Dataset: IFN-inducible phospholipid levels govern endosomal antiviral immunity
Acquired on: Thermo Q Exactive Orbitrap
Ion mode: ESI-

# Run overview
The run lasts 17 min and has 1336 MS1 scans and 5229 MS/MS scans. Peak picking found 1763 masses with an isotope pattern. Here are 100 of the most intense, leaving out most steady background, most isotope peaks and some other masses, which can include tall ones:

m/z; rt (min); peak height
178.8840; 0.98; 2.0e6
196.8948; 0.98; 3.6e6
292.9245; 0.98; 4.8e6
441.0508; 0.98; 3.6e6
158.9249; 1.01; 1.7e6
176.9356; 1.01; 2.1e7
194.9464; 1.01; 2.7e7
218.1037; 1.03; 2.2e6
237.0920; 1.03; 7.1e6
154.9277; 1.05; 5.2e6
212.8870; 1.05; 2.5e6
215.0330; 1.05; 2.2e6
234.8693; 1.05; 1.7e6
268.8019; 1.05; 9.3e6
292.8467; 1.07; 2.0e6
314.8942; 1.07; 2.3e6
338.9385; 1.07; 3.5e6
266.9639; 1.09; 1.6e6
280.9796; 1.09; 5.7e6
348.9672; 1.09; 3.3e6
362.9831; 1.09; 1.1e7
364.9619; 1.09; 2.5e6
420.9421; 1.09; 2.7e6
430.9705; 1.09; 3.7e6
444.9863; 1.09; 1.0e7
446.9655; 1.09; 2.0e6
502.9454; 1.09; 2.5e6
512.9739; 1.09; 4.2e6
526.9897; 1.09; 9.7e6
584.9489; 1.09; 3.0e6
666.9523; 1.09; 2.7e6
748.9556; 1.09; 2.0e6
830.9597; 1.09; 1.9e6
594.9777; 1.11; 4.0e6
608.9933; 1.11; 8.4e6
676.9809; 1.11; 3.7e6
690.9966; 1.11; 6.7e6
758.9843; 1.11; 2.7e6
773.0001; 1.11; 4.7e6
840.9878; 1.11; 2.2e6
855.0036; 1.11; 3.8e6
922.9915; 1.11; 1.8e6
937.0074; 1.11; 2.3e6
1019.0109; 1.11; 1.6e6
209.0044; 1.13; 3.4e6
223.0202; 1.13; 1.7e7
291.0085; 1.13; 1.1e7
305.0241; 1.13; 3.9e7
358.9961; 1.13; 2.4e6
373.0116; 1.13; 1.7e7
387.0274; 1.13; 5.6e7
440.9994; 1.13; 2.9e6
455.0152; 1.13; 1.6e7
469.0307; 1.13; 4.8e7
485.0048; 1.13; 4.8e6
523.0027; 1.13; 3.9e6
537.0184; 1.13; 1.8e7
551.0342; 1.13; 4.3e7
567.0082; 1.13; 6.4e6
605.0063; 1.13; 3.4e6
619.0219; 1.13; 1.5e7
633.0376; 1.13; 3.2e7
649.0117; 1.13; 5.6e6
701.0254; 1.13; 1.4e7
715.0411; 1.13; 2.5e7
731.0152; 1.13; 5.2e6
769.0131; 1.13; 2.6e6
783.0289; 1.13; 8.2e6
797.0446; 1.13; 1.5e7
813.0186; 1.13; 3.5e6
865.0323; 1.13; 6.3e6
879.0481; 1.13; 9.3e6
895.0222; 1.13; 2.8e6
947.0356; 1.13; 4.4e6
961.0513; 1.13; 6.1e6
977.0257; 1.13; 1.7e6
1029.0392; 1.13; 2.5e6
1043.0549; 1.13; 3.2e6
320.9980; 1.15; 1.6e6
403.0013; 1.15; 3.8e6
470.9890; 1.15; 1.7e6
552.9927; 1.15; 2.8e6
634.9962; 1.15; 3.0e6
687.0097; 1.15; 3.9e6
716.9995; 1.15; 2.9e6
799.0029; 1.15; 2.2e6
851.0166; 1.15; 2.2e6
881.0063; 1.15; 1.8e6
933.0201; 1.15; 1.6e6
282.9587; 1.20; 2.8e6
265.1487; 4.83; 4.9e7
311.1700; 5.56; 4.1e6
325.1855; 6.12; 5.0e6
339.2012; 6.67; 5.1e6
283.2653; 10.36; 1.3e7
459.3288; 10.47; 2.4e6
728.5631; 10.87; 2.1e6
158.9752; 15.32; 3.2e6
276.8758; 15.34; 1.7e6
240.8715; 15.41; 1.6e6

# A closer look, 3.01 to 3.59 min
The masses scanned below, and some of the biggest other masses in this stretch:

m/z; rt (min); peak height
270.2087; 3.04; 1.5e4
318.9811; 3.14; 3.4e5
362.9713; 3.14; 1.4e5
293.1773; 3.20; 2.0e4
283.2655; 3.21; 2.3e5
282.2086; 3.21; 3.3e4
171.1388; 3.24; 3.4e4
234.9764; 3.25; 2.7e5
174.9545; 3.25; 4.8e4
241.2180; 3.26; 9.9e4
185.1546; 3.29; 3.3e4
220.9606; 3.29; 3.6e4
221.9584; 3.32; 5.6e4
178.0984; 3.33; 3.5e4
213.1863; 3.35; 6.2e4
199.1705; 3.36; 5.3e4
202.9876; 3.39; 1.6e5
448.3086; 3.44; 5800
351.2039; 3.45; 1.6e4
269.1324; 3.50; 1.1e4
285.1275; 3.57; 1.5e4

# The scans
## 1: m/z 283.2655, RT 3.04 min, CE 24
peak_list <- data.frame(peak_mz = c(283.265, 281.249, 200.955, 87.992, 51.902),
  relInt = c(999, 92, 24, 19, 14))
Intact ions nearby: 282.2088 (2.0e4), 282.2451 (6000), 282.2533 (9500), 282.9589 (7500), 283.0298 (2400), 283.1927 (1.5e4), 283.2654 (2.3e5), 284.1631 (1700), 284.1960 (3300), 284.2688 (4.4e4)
Likely formula C18H36O2 ([M-H]-, ion C18H35O2-).

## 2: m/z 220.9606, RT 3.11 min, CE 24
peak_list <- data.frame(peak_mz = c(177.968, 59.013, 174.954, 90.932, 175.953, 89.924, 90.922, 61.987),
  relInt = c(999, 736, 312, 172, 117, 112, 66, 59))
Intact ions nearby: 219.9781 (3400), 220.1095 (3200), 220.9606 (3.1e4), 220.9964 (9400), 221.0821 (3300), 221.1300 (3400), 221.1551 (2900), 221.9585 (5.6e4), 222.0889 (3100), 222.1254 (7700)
Likely inorganic or metal-containing ion.

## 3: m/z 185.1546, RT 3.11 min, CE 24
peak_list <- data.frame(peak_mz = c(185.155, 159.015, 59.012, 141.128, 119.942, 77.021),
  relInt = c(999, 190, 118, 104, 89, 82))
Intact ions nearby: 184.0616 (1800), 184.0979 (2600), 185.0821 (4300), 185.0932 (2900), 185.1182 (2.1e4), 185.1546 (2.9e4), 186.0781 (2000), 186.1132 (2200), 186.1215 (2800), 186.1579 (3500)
Likely formula C11H22O2 ([M-H]-, ion C11H21O2-). The spectrum may be mixed.

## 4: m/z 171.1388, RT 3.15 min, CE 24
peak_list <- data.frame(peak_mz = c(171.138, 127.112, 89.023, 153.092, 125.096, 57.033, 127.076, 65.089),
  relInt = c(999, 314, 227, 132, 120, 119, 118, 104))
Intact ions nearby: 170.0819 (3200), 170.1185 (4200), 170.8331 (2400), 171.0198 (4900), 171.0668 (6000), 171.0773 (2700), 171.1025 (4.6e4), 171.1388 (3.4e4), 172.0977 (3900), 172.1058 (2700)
Likely formula C10H20O2 ([M-H]-, ion C10H19O2-). The spectrum may be mixed.

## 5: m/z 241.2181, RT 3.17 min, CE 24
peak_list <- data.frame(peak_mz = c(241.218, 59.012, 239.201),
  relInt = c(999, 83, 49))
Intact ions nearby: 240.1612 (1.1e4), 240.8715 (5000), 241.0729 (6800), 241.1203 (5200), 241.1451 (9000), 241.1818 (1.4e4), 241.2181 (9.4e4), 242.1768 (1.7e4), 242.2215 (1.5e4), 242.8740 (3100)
Likely formula C15H30O2 ([M-H]-, ion C15H29O2-). A better scan would help confirm this.
Possible structures for C15H30O2 [M-H]- (probability): pentadec-1-ene-1,15-diol, OC=CCCCCCCCCCCCCCO (10%) | 15-hydroxypentadecan-2-one, CC(=O)CCCCCCCCCCCCCO (7%) | something else (83%)
Peak assignments: 59.012: C2H3O2- (C13H26 lost) | 241.218: precursor

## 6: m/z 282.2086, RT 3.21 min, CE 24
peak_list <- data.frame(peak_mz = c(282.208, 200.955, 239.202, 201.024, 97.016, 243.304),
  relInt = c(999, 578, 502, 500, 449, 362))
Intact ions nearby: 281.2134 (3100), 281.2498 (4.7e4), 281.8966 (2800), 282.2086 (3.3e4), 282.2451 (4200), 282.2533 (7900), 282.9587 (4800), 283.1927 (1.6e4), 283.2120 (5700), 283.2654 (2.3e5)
Ion formula C16H28NO3-; adduct and structure open. A better scan would help confirm this.

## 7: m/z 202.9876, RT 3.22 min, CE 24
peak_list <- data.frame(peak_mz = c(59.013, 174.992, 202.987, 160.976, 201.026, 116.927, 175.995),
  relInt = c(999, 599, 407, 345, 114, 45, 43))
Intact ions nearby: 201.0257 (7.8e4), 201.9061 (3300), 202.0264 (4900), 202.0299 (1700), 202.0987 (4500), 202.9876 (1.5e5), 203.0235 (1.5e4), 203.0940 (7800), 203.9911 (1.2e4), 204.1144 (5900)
Neutral losses: CO to 174.992, C2H2O to 160.976.

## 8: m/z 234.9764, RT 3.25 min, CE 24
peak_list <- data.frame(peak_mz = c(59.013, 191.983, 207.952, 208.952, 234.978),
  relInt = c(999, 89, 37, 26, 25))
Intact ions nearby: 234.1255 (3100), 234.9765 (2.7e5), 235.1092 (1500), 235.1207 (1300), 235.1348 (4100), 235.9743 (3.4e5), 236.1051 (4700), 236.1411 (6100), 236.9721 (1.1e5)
Ranked ion formulas (unconfirmed): C6H4ClN2O6- 0.45.

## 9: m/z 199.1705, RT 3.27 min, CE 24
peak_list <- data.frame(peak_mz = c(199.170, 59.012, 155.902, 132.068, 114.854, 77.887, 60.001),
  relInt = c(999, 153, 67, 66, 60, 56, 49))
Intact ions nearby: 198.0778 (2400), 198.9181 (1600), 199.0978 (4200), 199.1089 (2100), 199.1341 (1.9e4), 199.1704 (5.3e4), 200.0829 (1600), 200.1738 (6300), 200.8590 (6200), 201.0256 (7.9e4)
Best ion formula, uncertain: C12H23O2-.

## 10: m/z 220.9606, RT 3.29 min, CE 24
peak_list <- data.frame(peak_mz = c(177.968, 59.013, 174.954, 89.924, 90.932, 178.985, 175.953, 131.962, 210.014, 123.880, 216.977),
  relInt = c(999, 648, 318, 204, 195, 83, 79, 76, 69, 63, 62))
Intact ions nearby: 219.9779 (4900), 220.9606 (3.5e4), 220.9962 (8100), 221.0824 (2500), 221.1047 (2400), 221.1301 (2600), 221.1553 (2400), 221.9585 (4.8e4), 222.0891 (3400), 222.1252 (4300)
Likely inorganic or metal-containing ion.

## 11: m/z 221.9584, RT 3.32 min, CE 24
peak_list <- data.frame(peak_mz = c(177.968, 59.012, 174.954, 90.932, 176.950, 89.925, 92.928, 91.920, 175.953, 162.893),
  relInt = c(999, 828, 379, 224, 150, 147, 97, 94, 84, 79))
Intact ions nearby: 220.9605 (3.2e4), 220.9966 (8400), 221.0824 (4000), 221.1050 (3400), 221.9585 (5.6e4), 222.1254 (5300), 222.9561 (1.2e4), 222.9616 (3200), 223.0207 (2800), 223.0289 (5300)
Likely inorganic or metal-containing ion.

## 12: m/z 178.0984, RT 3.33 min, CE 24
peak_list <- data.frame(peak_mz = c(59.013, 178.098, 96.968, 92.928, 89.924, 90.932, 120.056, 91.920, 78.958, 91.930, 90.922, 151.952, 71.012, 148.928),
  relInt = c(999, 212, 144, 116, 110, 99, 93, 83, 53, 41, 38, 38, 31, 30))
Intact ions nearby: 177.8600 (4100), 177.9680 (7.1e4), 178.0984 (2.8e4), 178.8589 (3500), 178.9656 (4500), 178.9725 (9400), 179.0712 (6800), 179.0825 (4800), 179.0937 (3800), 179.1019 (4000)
Ranked ion formulas (unconfirmed): C9H12N3O- 0.38. The spectrum may be mixed.

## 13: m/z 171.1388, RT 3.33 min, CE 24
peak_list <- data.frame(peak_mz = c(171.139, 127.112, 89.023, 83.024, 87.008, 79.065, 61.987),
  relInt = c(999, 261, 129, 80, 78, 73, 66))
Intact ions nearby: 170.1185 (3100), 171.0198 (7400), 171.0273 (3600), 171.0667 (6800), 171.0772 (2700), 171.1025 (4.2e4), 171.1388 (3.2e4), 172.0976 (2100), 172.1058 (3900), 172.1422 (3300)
Ion formula C10H19O2-; adduct and structure open. The spectrum may be mixed.

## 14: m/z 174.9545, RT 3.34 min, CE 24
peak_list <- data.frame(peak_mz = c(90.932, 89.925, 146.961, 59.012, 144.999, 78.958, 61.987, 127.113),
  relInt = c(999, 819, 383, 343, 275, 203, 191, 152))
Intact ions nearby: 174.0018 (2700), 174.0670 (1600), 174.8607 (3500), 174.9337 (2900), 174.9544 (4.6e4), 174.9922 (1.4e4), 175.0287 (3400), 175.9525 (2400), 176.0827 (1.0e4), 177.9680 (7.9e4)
Likely inorganic or metal-containing ion.

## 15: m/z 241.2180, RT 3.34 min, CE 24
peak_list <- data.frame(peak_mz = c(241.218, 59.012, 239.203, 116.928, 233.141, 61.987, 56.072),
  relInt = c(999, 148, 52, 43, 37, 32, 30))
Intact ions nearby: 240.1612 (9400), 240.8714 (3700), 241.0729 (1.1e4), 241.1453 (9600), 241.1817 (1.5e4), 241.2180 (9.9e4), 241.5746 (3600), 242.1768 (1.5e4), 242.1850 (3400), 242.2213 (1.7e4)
Best ion formula, uncertain: C15H29O2-.

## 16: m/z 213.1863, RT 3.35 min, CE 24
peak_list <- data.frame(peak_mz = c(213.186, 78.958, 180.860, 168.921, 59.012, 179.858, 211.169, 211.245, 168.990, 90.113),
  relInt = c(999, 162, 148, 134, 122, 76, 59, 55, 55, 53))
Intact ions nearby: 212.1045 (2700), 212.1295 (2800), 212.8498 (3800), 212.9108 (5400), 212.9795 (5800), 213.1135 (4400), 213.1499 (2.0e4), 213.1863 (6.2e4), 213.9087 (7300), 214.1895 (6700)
Best ion formula, uncertain: C13H25O2-. A better scan would help confirm this.

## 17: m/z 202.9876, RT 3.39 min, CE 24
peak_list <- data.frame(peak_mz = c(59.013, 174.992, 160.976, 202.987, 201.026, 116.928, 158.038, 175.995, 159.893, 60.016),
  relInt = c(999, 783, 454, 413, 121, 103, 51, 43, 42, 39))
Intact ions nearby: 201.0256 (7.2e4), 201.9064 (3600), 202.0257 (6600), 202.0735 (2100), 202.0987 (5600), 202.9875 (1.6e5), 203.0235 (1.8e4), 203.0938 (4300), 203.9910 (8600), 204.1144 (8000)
Neutral losses: CO to 174.992, C2H2O to 160.976. Ranked ion formulas (unconfirmed): C3H9O6P2- 0.66; C5H4N2O5P- 0.14. The first would be C3H10O6P2 as [M-H]-. Assuming C3H9O6P2-: peaks explained: 174.992 C2H9O5P2-, 160.976 CH7O5P2-, 59.013 C2H3O2-.

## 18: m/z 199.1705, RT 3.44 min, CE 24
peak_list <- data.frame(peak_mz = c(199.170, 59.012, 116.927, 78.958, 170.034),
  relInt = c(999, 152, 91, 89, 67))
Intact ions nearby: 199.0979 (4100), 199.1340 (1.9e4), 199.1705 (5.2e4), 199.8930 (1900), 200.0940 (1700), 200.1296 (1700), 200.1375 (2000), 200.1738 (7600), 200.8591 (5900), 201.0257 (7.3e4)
Best ion formula, uncertain: C12H23O2-. A better scan would help confirm this.

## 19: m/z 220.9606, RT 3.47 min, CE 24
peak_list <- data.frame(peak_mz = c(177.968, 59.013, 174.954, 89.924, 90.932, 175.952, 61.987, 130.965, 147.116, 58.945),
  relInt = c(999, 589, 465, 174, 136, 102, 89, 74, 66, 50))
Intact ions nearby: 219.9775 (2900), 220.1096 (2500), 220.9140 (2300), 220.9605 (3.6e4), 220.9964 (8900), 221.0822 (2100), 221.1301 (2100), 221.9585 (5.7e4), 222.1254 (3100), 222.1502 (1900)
Likely inorganic or metal-containing ion.

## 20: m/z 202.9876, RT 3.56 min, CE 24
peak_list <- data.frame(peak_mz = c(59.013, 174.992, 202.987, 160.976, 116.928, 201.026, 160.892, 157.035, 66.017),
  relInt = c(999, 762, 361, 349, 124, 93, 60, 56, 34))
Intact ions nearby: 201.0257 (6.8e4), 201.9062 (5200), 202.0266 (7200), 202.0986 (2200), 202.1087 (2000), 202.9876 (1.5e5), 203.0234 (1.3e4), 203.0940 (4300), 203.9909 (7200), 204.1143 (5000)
Neutral losses: CO to 174.992, C2H2O to 160.976. Ranked ion formulas (unconfirmed): C3H9O6P2- 0.63; C5H4N2O5P- 0.11. The first would be C3H10O6P2 as [M-H]-. Assuming C3H9O6P2-: peaks explained: 174.992 C2H9O5P2-, 160.976 CH7O5P2-, 59.013 C2H3O2-.

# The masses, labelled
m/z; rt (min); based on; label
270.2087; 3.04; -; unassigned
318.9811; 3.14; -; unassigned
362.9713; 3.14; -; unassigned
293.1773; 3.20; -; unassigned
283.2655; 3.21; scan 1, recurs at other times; probably C18H36O2 [M-H]- (perhaps background, or a peak's tail)
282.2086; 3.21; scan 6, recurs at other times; probably C16H28NO3- (perhaps background, or a peak's tail)
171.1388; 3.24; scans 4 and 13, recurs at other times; probably C10H20O2 [M-H]- (the spectrum may be mixed) (perhaps background, or a peak's tail)
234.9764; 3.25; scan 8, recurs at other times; unassigned (perhaps background, or a peak's tail)
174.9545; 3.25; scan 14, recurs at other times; probably an inorganic or metal-containing ion (perhaps background, or a peak's tail)
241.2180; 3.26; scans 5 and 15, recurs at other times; probably C15H30O2 [M-H]- (perhaps background, or a peak's tail)
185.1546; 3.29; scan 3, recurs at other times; probably C11H22O2 [M-H]- (the spectrum may be mixed) (perhaps background, or a peak's tail)
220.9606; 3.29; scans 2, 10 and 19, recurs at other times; probably an inorganic or metal-containing ion (perhaps background, or a peak's tail)
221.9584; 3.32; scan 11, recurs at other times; probably an inorganic or metal-containing ion (perhaps background, or a peak's tail)
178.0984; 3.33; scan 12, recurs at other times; unassigned (perhaps background, or a peak's tail)
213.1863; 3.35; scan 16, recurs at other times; tentatively C13H25O2- (perhaps background, or a peak's tail)
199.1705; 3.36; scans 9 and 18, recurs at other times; tentatively C12H23O2- (perhaps background, or a peak's tail)
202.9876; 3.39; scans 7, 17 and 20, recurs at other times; unassigned (perhaps background, or a peak's tail)
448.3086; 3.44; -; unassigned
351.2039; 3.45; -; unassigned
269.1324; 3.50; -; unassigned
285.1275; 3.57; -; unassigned